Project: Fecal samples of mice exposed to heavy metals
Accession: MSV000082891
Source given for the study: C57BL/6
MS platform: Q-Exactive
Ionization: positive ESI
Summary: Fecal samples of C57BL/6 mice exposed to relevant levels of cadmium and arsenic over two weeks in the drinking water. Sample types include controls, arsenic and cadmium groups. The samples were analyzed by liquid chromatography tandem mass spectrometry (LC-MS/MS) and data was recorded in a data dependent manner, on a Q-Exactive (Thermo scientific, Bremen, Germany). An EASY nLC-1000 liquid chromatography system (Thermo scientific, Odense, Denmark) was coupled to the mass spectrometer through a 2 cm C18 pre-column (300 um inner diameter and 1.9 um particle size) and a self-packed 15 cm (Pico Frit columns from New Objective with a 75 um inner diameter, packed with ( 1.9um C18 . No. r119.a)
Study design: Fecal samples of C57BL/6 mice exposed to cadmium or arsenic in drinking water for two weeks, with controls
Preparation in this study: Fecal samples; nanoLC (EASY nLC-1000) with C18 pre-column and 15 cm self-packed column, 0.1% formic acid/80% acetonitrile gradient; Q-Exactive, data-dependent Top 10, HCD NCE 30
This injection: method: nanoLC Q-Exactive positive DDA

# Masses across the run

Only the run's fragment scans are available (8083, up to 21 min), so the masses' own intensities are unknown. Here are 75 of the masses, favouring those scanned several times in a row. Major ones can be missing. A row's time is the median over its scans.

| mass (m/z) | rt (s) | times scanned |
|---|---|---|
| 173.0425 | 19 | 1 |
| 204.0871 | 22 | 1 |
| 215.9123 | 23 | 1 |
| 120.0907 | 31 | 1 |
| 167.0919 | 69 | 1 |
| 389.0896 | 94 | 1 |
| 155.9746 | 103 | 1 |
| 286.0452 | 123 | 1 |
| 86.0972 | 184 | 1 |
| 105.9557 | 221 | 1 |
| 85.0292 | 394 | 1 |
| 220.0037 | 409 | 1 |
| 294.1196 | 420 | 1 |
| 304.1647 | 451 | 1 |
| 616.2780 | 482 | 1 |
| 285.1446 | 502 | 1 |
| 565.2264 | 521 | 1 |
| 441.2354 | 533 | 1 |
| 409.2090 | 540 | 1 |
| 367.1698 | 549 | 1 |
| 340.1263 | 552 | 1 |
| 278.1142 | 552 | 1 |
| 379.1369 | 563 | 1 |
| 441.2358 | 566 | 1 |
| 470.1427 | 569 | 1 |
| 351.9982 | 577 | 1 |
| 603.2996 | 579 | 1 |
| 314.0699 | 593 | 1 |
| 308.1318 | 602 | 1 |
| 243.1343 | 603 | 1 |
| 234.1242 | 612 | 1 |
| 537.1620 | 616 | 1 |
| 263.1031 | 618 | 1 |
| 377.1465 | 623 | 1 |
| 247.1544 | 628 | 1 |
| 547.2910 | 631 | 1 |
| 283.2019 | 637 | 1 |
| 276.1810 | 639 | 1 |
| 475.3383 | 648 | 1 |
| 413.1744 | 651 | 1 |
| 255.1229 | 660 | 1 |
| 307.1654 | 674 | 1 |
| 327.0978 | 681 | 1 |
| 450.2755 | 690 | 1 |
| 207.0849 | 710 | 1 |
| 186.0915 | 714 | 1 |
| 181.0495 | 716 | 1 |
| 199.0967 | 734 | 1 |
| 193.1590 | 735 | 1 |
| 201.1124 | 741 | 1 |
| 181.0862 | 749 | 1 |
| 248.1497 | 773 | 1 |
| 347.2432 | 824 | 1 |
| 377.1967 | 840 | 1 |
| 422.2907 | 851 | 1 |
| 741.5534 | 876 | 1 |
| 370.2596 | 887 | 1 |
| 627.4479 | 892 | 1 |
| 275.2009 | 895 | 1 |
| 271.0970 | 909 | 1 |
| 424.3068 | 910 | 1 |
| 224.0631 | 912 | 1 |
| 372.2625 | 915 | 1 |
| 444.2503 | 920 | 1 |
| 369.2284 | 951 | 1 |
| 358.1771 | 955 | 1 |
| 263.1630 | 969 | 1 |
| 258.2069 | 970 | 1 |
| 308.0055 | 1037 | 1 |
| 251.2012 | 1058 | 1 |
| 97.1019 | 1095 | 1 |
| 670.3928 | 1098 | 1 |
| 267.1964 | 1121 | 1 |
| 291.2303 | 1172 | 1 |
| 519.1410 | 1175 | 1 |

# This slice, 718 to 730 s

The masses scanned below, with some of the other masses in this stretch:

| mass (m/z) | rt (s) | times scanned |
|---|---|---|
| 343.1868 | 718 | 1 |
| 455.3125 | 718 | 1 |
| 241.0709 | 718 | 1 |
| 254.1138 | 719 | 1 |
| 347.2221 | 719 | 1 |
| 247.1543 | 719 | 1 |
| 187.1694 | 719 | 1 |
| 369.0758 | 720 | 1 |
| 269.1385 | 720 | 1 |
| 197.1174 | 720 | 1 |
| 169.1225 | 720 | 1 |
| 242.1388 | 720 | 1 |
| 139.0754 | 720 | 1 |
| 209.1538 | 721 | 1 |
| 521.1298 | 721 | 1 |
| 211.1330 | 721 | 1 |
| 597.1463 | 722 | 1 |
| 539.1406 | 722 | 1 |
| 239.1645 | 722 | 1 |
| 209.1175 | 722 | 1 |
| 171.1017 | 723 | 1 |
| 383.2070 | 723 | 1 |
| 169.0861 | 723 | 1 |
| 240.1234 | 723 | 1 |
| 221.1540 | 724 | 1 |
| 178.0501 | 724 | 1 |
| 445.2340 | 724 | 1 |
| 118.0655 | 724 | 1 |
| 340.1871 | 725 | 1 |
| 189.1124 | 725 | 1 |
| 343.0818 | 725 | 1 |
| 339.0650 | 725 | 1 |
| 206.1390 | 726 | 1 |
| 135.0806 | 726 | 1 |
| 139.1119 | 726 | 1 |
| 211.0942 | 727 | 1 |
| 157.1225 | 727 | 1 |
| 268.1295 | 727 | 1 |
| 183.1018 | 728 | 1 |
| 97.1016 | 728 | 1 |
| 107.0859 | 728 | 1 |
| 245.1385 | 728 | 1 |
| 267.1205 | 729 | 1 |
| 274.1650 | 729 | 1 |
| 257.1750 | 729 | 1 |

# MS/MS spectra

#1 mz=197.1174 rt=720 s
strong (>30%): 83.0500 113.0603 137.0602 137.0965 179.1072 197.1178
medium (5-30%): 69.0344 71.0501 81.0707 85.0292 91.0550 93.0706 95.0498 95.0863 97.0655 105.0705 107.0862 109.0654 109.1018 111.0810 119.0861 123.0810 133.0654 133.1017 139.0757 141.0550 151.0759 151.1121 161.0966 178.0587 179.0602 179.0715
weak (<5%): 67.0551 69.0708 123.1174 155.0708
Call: C11H17O3+; most likely C11H16O3 as [M+H]+. No structure assigned. (p = 0.75).
Assigned peaks:
  67.0551: C5H7+ (loss of C6H10O3)
  69.0344: C4H5O+ (loss of C7H12O2)
  69.0708: C5H9+ (loss of C6H8O3)
  71.0501: C4H7O+ (loss of C7H10O2)
  81.0707: C6H9+ (loss of C5H8O3)
  83.0500: C5H7O+ (loss of C6H10O2)
  85.0292: C4H5O2+ (loss of C7H12O)
  91.0550: C7H7+ (loss of C4H10O3)
  93.0706: C7H9+ (loss of C4H8O3)
  95.0498: C6H7O+ (loss of C5H10O2)
  95.0863: C7H11+ (loss of C4H6O3)
  97.0655: C6H9O+ (loss of C5H8O2)
  105.0705: C8H9+ (loss of C3H8O3)
  107.0862: C8H11+ (loss of C3H6O3)
  109.0654: C7H9O+ (loss of C4H8O2)
  109.1018: C8H13+ (loss of C3H4O3)
  111.0810: C7H11O+ (loss of C4H6O2)
  113.0603: C6H9O2+ (loss of C5H8O)
  119.0861: C9H11+ (loss of C2H6O3)
  123.0810: C8H11O+ (loss of C3H6O2)
  123.1174: C9H15+ (loss of C2H2O3)
  133.0654: C9H9O+
  133.1017: C10H13+ (loss of CH2O2 + H2O)
  137.0602: C8H9O2+ (loss of C3H8O)
  137.0965: C9H13O+ (loss of C2H4O2)
  139.0757: C8H11O2+ (loss of C3H6O)
  141.0550: C7H9O3+ (loss of C4H8)
  151.0759: C9H11O2+ (loss of C2H6O)
  151.1121: C10H15O+ (loss of CH2O2)
  155.0708: C8H11O3+ (loss of C3H6)
  161.0966: C11H13O+ (loss of 2 H2O)
  179.1072: C11H15O2+ (loss of H2O)
  197.1178: C11H17O3+ precursor

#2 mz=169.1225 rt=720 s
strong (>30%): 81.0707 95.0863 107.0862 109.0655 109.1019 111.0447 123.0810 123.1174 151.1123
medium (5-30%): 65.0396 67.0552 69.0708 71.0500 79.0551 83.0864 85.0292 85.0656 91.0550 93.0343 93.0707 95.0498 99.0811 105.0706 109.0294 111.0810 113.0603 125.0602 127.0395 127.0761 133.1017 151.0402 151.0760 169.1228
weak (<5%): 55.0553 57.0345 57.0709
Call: Ion formula C10H17O2+; adduct and structure open. Possibly formed in the source. (p = 1.00).
Assigned peaks:
  55.0553: C4H7+ (loss of C6H10O2)
  57.0345: C3H5O+ (loss of C7H12O)
  57.0709: C4H9+ (loss of C6H8O2)
  65.0396: C5H5+ (loss of C5H12O2)
  67.0552: C5H7+ (loss of C5H10O2)
  69.0708: C5H9+ (loss of C5H8O2)
  71.0500: C4H7O+ (loss of C6H10O)
  79.0551: C6H7+ (loss of C4H10O2)
  81.0707: C6H9+ (loss of C4H8O2)
  83.0864: C6H11+ (loss of C4H6O2)
  85.0292: C4H5O2+ (loss of C6H12)
  85.0656: C5H9O+ (loss of C5H8O)
  91.0550: C7H7+
  93.0707: C7H9+ (loss of C3H8O2)
  95.0498: C6H7O+ (loss of C4H10O)
  95.0863: C7H11+ (loss of C3H6O2)
  99.0811: C6H11O+ (loss of C4H6O)
  105.0706: C8H9+
  107.0862: C8H11+ (loss of C2H6O2)
  109.0655: C7H9O+ (loss of C3H8O)
  109.1019: C8H13+ (loss of C2H4O2)
  111.0447: C6H7O2+ (loss of C4H10)
  111.0810: C7H11O+ (loss of C3H6O)
  113.0603: C6H9O2+ (loss of C4H8)
  123.0810: C8H11O+ (loss of C2H6O)
  123.1174: C9H15+ (loss of CH2O2)
  125.0602: C7H9O2+ (loss of C3H8)
  127.0761: C7H11O2+ (loss of C3H6)
  133.1017: C10H13+ (loss of 2 H2O)
  151.1123: C10H15O+ (loss of H2O)
  169.1228: C10H17O2+ precursor

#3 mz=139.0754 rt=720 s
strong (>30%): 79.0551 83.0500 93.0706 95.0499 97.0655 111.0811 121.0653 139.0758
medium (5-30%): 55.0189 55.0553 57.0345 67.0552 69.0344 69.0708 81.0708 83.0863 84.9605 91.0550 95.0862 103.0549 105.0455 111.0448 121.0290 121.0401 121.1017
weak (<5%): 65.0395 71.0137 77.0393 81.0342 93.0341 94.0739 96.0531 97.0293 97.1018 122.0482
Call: Ion formula C8H11O2+; adduct and structure open. (p = 1.00).
Assigned peaks:
  55.0189: C3H3O+ (loss of C5H8O)
  55.0553: C4H7+ (loss of C4H4O2)
  57.0345: C3H5O+ (loss of C5H6O)
  67.0552: C5H7+ (loss of C3H4O2)
  69.0344: C4H5O+ (loss of C4H6O)
  69.0708: C5H9+ (loss of C3H2O2)
  71.0137: C3H3O2+ (loss of C5H8)
  79.0551: C6H7+ (loss of C2H4O2)
  81.0708: C6H9+ (loss of C2H2O2)
  83.0500: C5H7O+ (loss of C3H4O)
  83.0863: C6H11+ (loss of C2O2)
  91.0550: C7H7+ (loss of CH4O2)
  93.0706: C7H9+ (loss of CH2O2)
  95.0499: C6H7O+ (loss of C2H4O)
  95.0862: C7H11+ (loss of CO2)
  97.0655: C6H9O+ (loss of C2H2O)
  103.0549: C8H7+ (loss of 2 H2O)
  111.0448: C6H7O2+ (loss of C2H4)
  111.0811: C7H11O+ (loss of CO)
  121.0653: C8H9O+ (loss of H2O)
  139.0758: C8H11O2+ precursor

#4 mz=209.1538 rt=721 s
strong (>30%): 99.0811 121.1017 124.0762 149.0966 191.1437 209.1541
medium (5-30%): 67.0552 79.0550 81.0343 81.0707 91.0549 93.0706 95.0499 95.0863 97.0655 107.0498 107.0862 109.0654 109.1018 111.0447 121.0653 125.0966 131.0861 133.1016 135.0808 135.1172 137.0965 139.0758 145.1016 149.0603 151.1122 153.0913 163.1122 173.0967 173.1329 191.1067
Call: Ion formula C13H21O2+; adduct and structure open. (p = 0.99).
Assigned peaks:
  67.0552: C5H7+ (loss of C8H14O2)
  79.0550: C6H7+ (loss of C7H14O2)
  81.0343: C5H5O+ (loss of C8H16O)
  81.0707: C6H9+ (loss of C7H12O2)
  91.0549: C7H7+ (loss of C6H14O2)
  93.0706: C7H9+ (loss of C6H12O2)
  95.0499: C6H7O+ (loss of C7H14O)
  95.0863: C7H11+ (loss of C6H10O2)
  97.0655: C6H9O+ (loss of C7H12O)
  99.0811: C6H11O+ (loss of C7H10O)
  107.0498: C7H7O+ (loss of C6H14O)
  107.0862: C8H11+ (loss of C5H10O2)
  109.0654: C7H9O+ (loss of C6H12O)
  109.1018: C8H13+ (loss of C5H8O2)
  111.0447: C6H7O2+ (loss of C7H14)
  121.0653: C8H9O+ (loss of C5H12O)
  121.1017: C9H13+ (loss of C4H8O2)
  125.0966: C8H13O+ (loss of C5H8O)
  131.0861: C10H11+
  133.1016: C10H13+ (loss of C3H8O2)
  135.0808: C9H11O+ (loss of C4H10O)
  135.1172: C10H15+ (loss of C3H6O2)
  137.0965: C9H13O+ (loss of C4H8O)
  139.0758: C8H11O2+ (loss of C5H10)
  145.1016: C11H13+
  149.0966: C10H13O+ (loss of C3H8O)
  151.1122: C10H15O+ (loss of C3H6O)
  153.0913: C9H13O2+ (loss of C4H8)
  163.1122: C11H15O+ (loss of C2H6O)
  173.1329: C13H17+ (loss of 2 H2O)
  191.1437: C13H19O+ (loss of H2O)
  209.1541: C13H21O2+ precursor

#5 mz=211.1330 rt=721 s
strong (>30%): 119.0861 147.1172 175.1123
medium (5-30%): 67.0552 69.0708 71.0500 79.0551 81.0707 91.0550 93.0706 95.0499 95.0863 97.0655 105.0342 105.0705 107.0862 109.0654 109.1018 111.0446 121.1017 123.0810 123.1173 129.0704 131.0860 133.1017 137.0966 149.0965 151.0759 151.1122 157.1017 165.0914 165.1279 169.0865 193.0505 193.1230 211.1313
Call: Ion formula C12H19O3+; adduct and structure open. Possibly formed in the source. (p = 1.00).
Assigned peaks:
  67.0552: C5H7+ (loss of C7H12O3)
  69.0708: C5H9+ (loss of C7H10O3)
  71.0500: C4H7O+ (loss of C8H12O2)
  79.0551: C6H7+ (loss of C6H12O3)
  81.0707: C6H9+ (loss of C6H10O3)
  91.0550: C7H7+ (loss of C5H12O3)
  93.0706: C7H9+ (loss of C5H10O3)
  95.0499: C6H7O+ (loss of C6H12O2)
  95.0863: C7H11+ (loss of C5H8O3)
  97.0655: C6H9O+ (loss of C6H10O2)
  105.0342: C7H5O+
  105.0705: C8H9+ (loss of C4H10O3)
  107.0862: C8H11+ (loss of C4H8O3)
  109.0654: C7H9O+ (loss of C5H10O2)
  109.1018: C8H13+ (loss of C4H6O3)
  111.0446: C6H7O2+ (loss of C6H12O)
  119.0861: C9H11+ (loss of C3H8O3)
  121.1017: C9H13+ (loss of C3H6O3)
  123.0810: C8H11O+ (loss of C4H8O2)
  123.1173: C9H15+ (loss of C3H4O3)
  129.0704: C10H9+
  131.0860: C10H11+
  133.1017: C10H13+ (loss of C2H6O3)
  137.0966: C9H13O+ (loss of C3H6O2)
  147.1172: C11H15+ (loss of CH2O2 + H2O)
  149.0965: C10H13O+ (loss of C2H6O2)
  151.0759: C9H11O2+ (loss of C3H8O)
  151.1122: C10H15O+ (loss of C2H4O2)
  157.1017: C12H13+ (loss of 3 H2O)
  165.0914: C10H13O2+ (loss of C2H6O)
  165.1279: C11H17O+ (loss of CH2O2)
  169.0865: C9H13O3+ (loss of C3H6)
  175.1123: C12H15O+ (loss of 2 H2O)
  193.1230: C12H17O2+ (loss of H2O)

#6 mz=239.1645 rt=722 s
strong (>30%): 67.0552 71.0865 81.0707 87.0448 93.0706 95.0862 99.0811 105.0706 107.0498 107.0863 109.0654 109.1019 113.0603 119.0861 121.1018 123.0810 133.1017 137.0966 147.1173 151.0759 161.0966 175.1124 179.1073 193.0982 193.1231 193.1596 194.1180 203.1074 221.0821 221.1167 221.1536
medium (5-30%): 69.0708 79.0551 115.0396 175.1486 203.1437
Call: Precursor ion composition C14H23O3+; no structure assigned.
Assigned peaks:
  67.0552: C5H7+ (loss of C9H16O3)
  69.0708: C5H9+ (loss of C9H14O3)
  71.0865: C5H11+ (loss of C9H12O3)
  79.0551: C6H7+ (loss of C8H16O3)
  81.0707: C6H9+ (loss of C8H14O3)
  87.0448: C4H7O2+ (loss of C10H16O)
  93.0706: C7H9+ (loss of C7H14O3)
  95.0862: C7H11+ (loss of C7H12O3)
  99.0811: C6H11O+ (loss of C8H12O2)
  105.0706: C8H9+ (loss of C6H14O3)
  107.0498: C7H7O+ (loss of C7H16O2)
  107.0863: C8H11+ (loss of C6H12O3)
  109.0654: C7H9O+ (loss of C7H14O2)
  109.1019: C8H13+ (loss of C6H10O3)
  113.0603: C6H9O2+ (loss of C8H14O)
  115.0396: C5H7O3+ (loss of C9H16)
  119.0861: C9H11+ (loss of C5H12O3)
  121.1018: C9H13+ (loss of C5H10O3)
  123.0810: C8H11O+ (loss of C6H12O2)
  133.1017: C10H13+ (loss of C4H10O3)
  137.0966: C9H13O+ (loss of C5H10O2)
  147.1173: C11H15+ (loss of C3H8O3)
  151.0759: C9H11O2+ (loss of C5H12O)
  161.0966: C11H13O+
  175.1124: C12H15O+
  175.1486: C13H19+ (loss of CH2O2 + H2O)
  179.1073: C11H15O2+ (loss of C3H8O)
  193.1231: C12H17O2+ (loss of C2H6O)
  193.1596: C13H21O+ (loss of CH2O2)
  203.1437: C14H19O+ (loss of 2 H2O)

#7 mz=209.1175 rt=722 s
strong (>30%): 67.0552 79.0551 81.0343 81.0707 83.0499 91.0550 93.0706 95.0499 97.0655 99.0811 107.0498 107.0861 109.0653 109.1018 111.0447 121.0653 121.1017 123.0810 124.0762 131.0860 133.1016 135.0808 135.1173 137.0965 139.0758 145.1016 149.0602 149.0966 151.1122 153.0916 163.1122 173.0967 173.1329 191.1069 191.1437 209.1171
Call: Ion formula C12H17O3+; adduct and structure open. (p = 1.00).
Assigned peaks:
  67.0552: C5H7+ (loss of C7H10O3)
  79.0551: C6H7+ (loss of C6H10O3)
  81.0343: C5H5O+ (loss of C7H12O2)
  81.0707: C6H9+ (loss of C6H8O3)
  83.0499: C5H7O+ (loss of C7H10O2)
  91.0550: C7H7+ (loss of C5H10O3)
  93.0706: C7H9+ (loss of C5H8O3)
  95.0499: C6H7O+ (loss of C6H10O2)
  97.0655: C6H9O+ (loss of C6H8O2)
  99.0811: C6H11O+ (loss of C6H6O2)
  107.0498: C7H7O+ (loss of C5H10O2)
  107.0861: C8H11+ (loss of C4H6O3)
  109.0653: C7H9O+ (loss of C5H8O2)
  109.1018: C8H13+ (loss of C4H4O3)
  111.0447: C6H7O2+ (loss of C6H10O)
  121.0653: C8H9O+ (loss of C4H8O2)
  121.1017: C9H13+ (loss of C3H4O3)
  123.0810: C8H11O+ (loss of C4H6O2)
  131.0860: C10H11+ (loss of C2H6O3)
  133.1016: C10H13+ (loss of C2H4O3)
  135.0808: C9H11O+ (loss of C3H6O2)
  135.1173: C10H15+ (loss of C2H2O3)
  137.0965: C9H13O+ (loss of C3H4O2)
  139.0758: C8H11O2+ (loss of C4H6O)
  145.1016: C11H13+ (loss of CH2O2 + H2O)
  149.0602: C9H9O2+ (loss of C3H8O)
  149.0966: C10H13O+ (loss of C2H4O2)
  151.1122: C10H15O+ (loss of C2H2O2)
  153.0916: C9H13O2+ (loss of C3H4O)
  163.1122: C11H15O+ (loss of CH2O2)
  173.0967: C12H13O+ (loss of 2 H2O)
  191.1069: C12H15O2+ (loss of H2O)
  209.1171: C12H17O3+ precursor

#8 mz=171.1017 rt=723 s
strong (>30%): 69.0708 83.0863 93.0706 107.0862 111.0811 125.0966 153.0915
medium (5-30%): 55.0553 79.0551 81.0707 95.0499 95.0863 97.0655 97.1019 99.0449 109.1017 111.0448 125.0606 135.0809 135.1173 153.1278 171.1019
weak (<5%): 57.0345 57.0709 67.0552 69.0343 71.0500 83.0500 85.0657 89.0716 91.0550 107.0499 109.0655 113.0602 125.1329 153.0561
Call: Ion formula C9H15O3+; adduct and structure open. (p = 1.00).
Assigned peaks:
  55.0553: C4H7+ (loss of C5H8O3)
  67.0552: C5H7+ (loss of C4H8O3)
  69.0708: C5H9+ (loss of C4H6O3)
  79.0551: C6H7+ (loss of C3H8O3)
  81.0707: C6H9+ (loss of C3H6O3)
  83.0500: C5H7O+ (loss of C4H8O2)
  83.0863: C6H11+ (loss of C3H4O3)
  93.0706: C7H9+ (loss of C2H6O3)
  95.0499: C6H7O+ (loss of C3H8O2)
  95.0863: C7H11+ (loss of C2H4O3)
  97.0655: C6H9O+ (loss of C3H6O2)
  97.1019: C7H13+ (loss of C2H2O3)
  99.0449: C5H7O2+ (loss of C4H8O)
  107.0862: C8H11+ (loss of CH2O2 + H2O)
  109.0655: C7H9O+ (loss of C2H6O2)
  109.1017: C8H13+ (loss of CH2O3)
  111.0448: C6H7O2+ (loss of C3H8O)
  111.0811: C7H11O+ (loss of C2H4O2)
  125.0606: C7H9O2+ (loss of C2H6O)
  125.0966: C8H13O+ (loss of CH2O2)
  135.0809: C9H11O+ (loss of 2 H2O)
  153.0915: C9H13O2+ (loss of H2O)
  171.1019: C9H15O3+ precursor

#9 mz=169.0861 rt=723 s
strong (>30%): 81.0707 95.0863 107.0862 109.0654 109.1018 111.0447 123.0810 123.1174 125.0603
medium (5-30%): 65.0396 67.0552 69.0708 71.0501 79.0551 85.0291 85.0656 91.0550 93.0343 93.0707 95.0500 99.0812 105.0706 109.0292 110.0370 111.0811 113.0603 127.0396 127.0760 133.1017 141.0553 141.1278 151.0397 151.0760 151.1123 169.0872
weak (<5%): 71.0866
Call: Ion formula C9H13O3+; adduct and structure open. (p = 0.99).
Assigned peaks:
  65.0396: C5H5+ (loss of C4H8O3)
  67.0552: C5H7+ (loss of C4H6O3)
  69.0708: C5H9+ (loss of C4H4O3)
  71.0501: C4H7O+ (loss of C5H6O2)
  71.0866: C5H11+ (loss of C4H2O3)
  79.0551: C6H7+ (loss of C3H6O3)
  81.0707: C6H9+ (loss of C3H4O3)
  85.0291: C4H5O2+ (loss of C5H8O)
  85.0656: C5H9O+ (loss of C4H4O2)
  91.0550: C7H7+ (loss of C2H6O3)
  93.0343: C6H5O+ (loss of C3H8O2)
  93.0707: C7H9+ (loss of C2H4O3)
  95.0500: C6H7O+ (loss of C3H6O2)
  95.0863: C7H11+ (loss of C2H2O3)
  99.0812: C6H11O+ (loss of C3H2O2)
  105.0706: C8H9+ (loss of CH2O2 + H2O)
  107.0862: C8H11+ (loss of CH2O3)
  109.0292: C6H5O2+ (loss of C3H8O)
  109.0654: C7H9O+ (loss of C2H4O2)
  111.0447: C6H7O2+ (loss of C3H6O)
  111.0811: C7H11O+ (loss of C2H2O2)
  113.0603: C6H9O2+ (loss of C3H4O)
  123.0810: C8H11O+ (loss of CH2O2)
  125.0603: C7H9O2+ (loss of C2H4O)
  127.0396: C6H7O3+ (loss of C3H6)
  127.0760: C7H11O2+ (loss of C2H2O)
  141.0553: C7H9O3+ (loss of C2H4)
  151.0760: C9H11O2+ (loss of H2O)
  169.0872: C9H13O3+ precursor

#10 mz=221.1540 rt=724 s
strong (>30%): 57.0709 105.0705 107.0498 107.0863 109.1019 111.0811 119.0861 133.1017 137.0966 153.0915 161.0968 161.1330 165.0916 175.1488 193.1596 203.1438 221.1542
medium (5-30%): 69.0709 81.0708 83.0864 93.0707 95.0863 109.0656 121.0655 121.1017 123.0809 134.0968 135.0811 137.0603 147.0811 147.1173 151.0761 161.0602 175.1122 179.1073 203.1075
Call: Ion formula C14H21O2+; adduct and structure open. (p = 1.00).
Assigned peaks:
  57.0709: C4H9+ (loss of C10H12O2)
  69.0709: C5H9+ (loss of C9H12O2)
  81.0708: C6H9+ (loss of C8H12O2)
  83.0864: C6H11+ (loss of C8H10O2)
  93.0707: C7H9+ (loss of C7H12O2)
  95.0863: C7H11+ (loss of C7H10O2)
  105.0705: C8H9+ (loss of C6H12O2)
  107.0498: C7H7O+ (loss of C7H14O)
  107.0863: C8H11+ (loss of C6H10O2)
  109.0656: C7H9O+ (loss of C7H12O)
  109.1019: C8H13+ (loss of C6H8O2)
  111.0811: C7H11O+ (loss of C7H10O)
  119.0861: C9H11+ (loss of C5H10O2)
  121.0655: C8H9O+ (loss of C6H12O)
  121.1017: C9H13+ (loss of C5H8O2)
  123.0809: C8H11O+ (loss of C6H10O)
  133.1017: C10H13+ (loss of C4H8O2)
  135.0811: C9H11O+ (loss of C5H10O)
  137.0603: C8H9O2+ (loss of C6H12)
  137.0966: C9H13O+ (loss of C5H8O)
  147.0811: C10H11O+ (loss of C4H10O)
  147.1173: C11H15+ (loss of C3H6O2)
  151.0761: C9H11O2+ (loss of C5H10)
  153.0915: C9H13O2+ (loss of C5H8)
  161.0968: C11H13O+ (loss of C3H8O)
  161.1330: C12H17+ (loss of C2H4O2)
  165.0916: C10H13O2+ (loss of C4H8)
  175.1122: C12H15O+ (loss of C2H6O)
  175.1488: C13H19+ (loss of CH2O2)
  179.1073: C11H15O2+ (loss of C3H6)
  193.1596: C13H21O+ (loss of CO)
  203.1438: C14H19O+ (loss of H2O)
  221.1542: C14H21O2+ precursor

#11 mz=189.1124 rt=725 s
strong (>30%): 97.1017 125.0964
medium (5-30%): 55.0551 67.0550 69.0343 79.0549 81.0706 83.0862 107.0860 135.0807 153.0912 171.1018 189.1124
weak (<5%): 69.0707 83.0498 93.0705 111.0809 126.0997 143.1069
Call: Azelaic acid, C9H16O4, [M+H]+, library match (level 2). SMILES O=C(O)CCCCCCCC(=O)O Lipid shorthand: FA 9:1;O2.
Assigned peaks:
  55.0551: C4H7+ (loss of C5H10O4)
  67.0550: C5H7+ (loss of C4H10O4)
  69.0343: C4H5O+ (loss of C5H12O3)
  69.0707: C5H9+ (loss of C4H8O4)
  79.0549: C6H7+
  81.0706: C6H9+ (loss of C3H8O4)
  83.0498: C5H7O+ (loss of C4H10O3)
  83.0862: C6H11+ (loss of C3H6O4)
  93.0705: C7H9+
  97.1017: C7H13+ (loss of C2H4O4)
  107.0860: C8H11+
  111.0809: C7H11O+ (loss of C2H6O3)
  125.0964: C8H13O+ (loss of CH2O2 + H2O)
  135.0807: C9H11O+ (loss of 3 H2O)
  143.1069: C8H15O2+ (loss of CH2O2)
  153.0912: C9H13O2+ (loss of 2 H2O)
  171.1018: C9H15O3+ (loss of H2O)
  189.1124: C9H17O4+ precursor

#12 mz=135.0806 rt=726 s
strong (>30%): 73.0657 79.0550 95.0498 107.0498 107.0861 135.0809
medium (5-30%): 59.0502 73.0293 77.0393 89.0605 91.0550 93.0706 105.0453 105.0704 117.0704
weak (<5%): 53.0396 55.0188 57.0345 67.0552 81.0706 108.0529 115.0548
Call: Ion formula C9H11O+; adduct and structure open. (p = 1.00).
Assigned peaks:
  55.0188: C3H3O+ (loss of C6H8)
  59.0502: C3H7O+ (loss of C6H4)
  77.0393: C6H5+ (loss of C3H6O)
  79.0550: C6H7+ (loss of C3H4O)
  91.0550: C7H7+ (loss of C2H4O)
  93.0706: C7H9+ (loss of C2H2O)
  95.0498: C6H7O+ (loss of C3H4)
  105.0704: C8H9+ (loss of CH2O)
  107.0498: C7H7O+ (loss of C2H4)
  107.0861: C8H11+ (loss of CO)
  117.0704: C9H9+ (loss of H2O)
  135.0809: C9H11O+ precursor

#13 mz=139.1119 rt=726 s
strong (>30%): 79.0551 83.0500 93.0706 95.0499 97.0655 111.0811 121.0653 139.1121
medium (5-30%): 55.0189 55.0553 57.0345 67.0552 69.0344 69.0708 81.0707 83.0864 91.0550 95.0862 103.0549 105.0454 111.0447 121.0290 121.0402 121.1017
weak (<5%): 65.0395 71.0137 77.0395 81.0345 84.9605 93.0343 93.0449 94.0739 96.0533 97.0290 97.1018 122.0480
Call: Ion formula C9H15O+; adduct and structure open. (p = 1.00).
Assigned peaks:
  55.0189: C3H3O+ (loss of C6H12)
  55.0553: C4H7+ (loss of C5H8O)
  57.0345: C3H5O+ (loss of C6H10)
  67.0552: C5H7+ (loss of C4H8O)
  69.0344: C4H5O+ (loss of C5H10)
  69.0708: C5H9+ (loss of C4H6O)
  79.0551: C6H7+ (loss of C3H8O)
  81.0707: C6H9+ (loss of C3H6O)
  83.0500: C5H7O+ (loss of C4H8)
  83.0864: C6H11+ (loss of C3H4O)
  91.0550: C7H7+
  93.0706: C7H9+ (loss of C2H6O)
  95.0499: C6H7O+ (loss of C3H8)
  95.0862: C7H11+ (loss of C2H4O)
  97.0655: C6H9O+ (loss of C3H6)
  111.0811: C7H11O+ (loss of C2H4)
  121.1017: C9H13+ (loss of H2O)
  139.1121: C9H15O+ precursor

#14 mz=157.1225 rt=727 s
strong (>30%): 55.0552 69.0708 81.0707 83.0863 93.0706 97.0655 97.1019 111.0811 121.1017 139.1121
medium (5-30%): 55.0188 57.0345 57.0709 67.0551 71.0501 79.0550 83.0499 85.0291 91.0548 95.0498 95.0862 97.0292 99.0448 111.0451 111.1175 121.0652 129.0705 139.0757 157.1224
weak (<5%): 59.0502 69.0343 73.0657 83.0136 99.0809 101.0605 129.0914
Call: C9H17O2+; most likely C9H16O2 as [M+H]+. No structure assigned. (p = 0.98).
Assigned peaks:
  55.0188: C3H3O+ (loss of C6H14O)
  55.0552: C4H7+ (loss of C5H10O2)
  57.0345: C3H5O+ (loss of C6H12O)
  57.0709: C4H9+ (loss of C5H8O2)
  59.0502: C3H7O+ (loss of C6H10O)
  67.0551: C5H7+ (loss of C4H10O2)
  69.0343: C4H5O+ (loss of C5H12O)
  69.0708: C5H9+ (loss of C4H8O2)
  71.0501: C4H7O+ (loss of C5H10O)
  79.0550: C6H7+
  81.0707: C6H9+ (loss of C3H8O2)
  83.0499: C5H7O+ (loss of C4H10O)
  83.0863: C6H11+ (loss of C3H6O2)
  85.0291: C4H5O2+ (loss of C5H12)
  91.0548: C7H7+
  93.0706: C7H9+
  95.0498: C6H7O+
  95.0862: C7H11+ (loss of C2H6O2)
  97.0655: C6H9O+ (loss of C3H8O)
  97.1019: C7H13+ (loss of C2H4O2)
  99.0448: C5H7O2+ (loss of C4H10)
  99.0809: C6H11O+ (loss of C3H6O)
  101.0605: C5H9O2+ (loss of C4H8)
  111.0811: C7H11O+ (loss of C2H6O)
  111.1175: C8H15+ (loss of CH2O2)
  121.1017: C9H13+ (loss of 2 H2O)
  129.0914: C7H13O2+ (loss of C2H4)
  139.1121: C9H15O+ (loss of H2O)
  157.1224: C9H17O2+ precursor

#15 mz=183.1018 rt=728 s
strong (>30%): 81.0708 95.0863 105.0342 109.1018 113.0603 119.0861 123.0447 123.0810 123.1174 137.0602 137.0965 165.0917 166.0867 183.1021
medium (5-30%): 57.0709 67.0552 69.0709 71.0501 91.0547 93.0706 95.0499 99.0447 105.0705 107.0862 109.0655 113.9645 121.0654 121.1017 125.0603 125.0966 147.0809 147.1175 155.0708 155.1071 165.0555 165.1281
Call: Ion formula C10H15O3+; adduct and structure open. (p = 1.00).
Assigned peaks:
  57.0709: C4H9+ (loss of C6H6O3)
  67.0552: C5H7+ (loss of C5H8O3)
  69.0709: C5H9+ (loss of C5H6O3)
  71.0501: C4H7O+ (loss of C6H8O2)
  81.0708: C6H9+ (loss of C4H6O3)
  91.0547: C7H7+ (loss of C3H8O3)
  93.0706: C7H9+ (loss of C3H6O3)
  95.0499: C6H7O+ (loss of C4H8O2)
  95.0863: C7H11+ (loss of C3H4O3)
  99.0447: C5H7O2+ (loss of C5H8O)
  105.0342: C7H5O+
  105.0705: C8H9+ (loss of C2H6O3)
  107.0862: C8H11+ (loss of C2H4O3)
  109.0655: C7H9O+ (loss of C3H6O2)
  109.1018: C8H13+ (loss of C2H2O3)
  113.0603: C6H9O2+ (loss of C4H6O)
  119.0861: C9H11+ (loss of CH2O2 + H2O)
  121.0654: C8H9O+ (loss of C2H6O2)
  121.1017: C9H13+ (loss of CH2O3)
  123.0447: C7H7O2+ (loss of C3H8O)
  123.0810: C8H11O+ (loss of C2H4O2)
  125.0603: C7H9O2+ (loss of C3H6O)
  125.0966: C8H13O+ (loss of C2H2O2)
  137.0602: C8H9O2+ (loss of C2H6O)
  137.0965: C9H13O+ (loss of CH2O2)
  147.0809: C10H11O+ (loss of 2 H2O)
  155.0708: C8H11O3+ (loss of C2H4)
  155.1071: C9H15O2+ (loss of CO)
  165.0917: C10H13O2+ (loss of H2O)
  183.1021: C10H15O3+ precursor

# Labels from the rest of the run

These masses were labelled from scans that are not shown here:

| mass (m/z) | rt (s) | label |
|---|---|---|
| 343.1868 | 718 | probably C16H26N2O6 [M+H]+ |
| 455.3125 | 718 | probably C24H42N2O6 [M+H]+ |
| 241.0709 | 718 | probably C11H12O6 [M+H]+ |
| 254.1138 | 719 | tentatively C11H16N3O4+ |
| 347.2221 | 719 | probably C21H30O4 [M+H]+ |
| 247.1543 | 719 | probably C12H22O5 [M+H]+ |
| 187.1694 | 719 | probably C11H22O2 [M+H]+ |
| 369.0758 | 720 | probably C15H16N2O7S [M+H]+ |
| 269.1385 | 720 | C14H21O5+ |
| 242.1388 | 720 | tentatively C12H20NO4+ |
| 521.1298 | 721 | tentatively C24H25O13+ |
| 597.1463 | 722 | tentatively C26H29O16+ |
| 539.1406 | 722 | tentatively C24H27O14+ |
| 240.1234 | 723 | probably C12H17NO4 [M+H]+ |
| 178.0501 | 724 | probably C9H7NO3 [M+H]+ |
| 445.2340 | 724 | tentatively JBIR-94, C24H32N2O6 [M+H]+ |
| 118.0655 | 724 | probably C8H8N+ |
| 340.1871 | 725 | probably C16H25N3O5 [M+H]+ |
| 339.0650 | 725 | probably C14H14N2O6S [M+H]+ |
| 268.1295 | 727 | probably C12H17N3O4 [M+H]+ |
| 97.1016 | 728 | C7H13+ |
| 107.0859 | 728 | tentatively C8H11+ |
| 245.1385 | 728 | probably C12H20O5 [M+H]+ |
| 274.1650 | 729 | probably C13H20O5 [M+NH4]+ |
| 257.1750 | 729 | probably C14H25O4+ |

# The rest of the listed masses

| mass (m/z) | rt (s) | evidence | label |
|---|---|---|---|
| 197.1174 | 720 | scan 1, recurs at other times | probably C11H16O3 [M+H]+ (perhaps background, or a peak's tail) |
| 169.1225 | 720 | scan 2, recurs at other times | C10H17O2+ (perhaps background, or a peak's tail) |
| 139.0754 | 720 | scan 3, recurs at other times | C8H11O2+ (perhaps background, or a peak's tail) |
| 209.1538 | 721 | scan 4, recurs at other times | C13H21O2+ (perhaps background, or a peak's tail) |
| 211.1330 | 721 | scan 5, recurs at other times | C12H19O3+ (perhaps background, or a peak's tail) |
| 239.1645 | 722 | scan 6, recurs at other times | C14H23O3+ (perhaps background, or a peak's tail) |
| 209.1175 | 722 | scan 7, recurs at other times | C12H17O3+ (perhaps background, or a peak's tail) |
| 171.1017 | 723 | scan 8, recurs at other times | C9H15O3+ (perhaps background, or a peak's tail) |
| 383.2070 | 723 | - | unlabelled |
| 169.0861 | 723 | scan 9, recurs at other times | C9H13O3+ (perhaps background, or a peak's tail) |
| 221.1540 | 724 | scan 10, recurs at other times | C14H21O2+ (perhaps background, or a peak's tail) |
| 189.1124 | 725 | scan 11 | putatively Azelaic acid, C9H16O4 [M+H]+ |
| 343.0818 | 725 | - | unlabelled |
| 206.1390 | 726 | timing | probably [M+NH4]+ of the molecule that gives 189.1124 (putatively Azelaic acid) |
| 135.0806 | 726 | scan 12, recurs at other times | C9H11O+ (perhaps background, or a peak's tail) |
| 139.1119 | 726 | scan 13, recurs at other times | C9H15O+ (perhaps background, or a peak's tail) |
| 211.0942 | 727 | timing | probably [M+Na]+ of the molecule that gives 189.1124 (putatively Azelaic acid) |
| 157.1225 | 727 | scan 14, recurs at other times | probably C9H16O2 [M+H]+ (perhaps background, or a peak's tail) |
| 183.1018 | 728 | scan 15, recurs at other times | C10H15O3+ (perhaps background, or a peak's tail) |
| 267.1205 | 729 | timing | probably [M+Na]+ of the molecule that gives 245.1385 (C12H20O5) |

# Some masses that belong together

- At 725 s, 3 masses probably come from one molecule, putatively Azelaic acid (C9H16O4): 189.1124 [M+H]+, 211.0942 [M+Na]+ and 206.1390 [M+NH4]+.
- At 728 s, 2 masses probably come from one molecule, C12H20O5: 245.1385 [M+H]+ and 267.1205 [M+Na]+.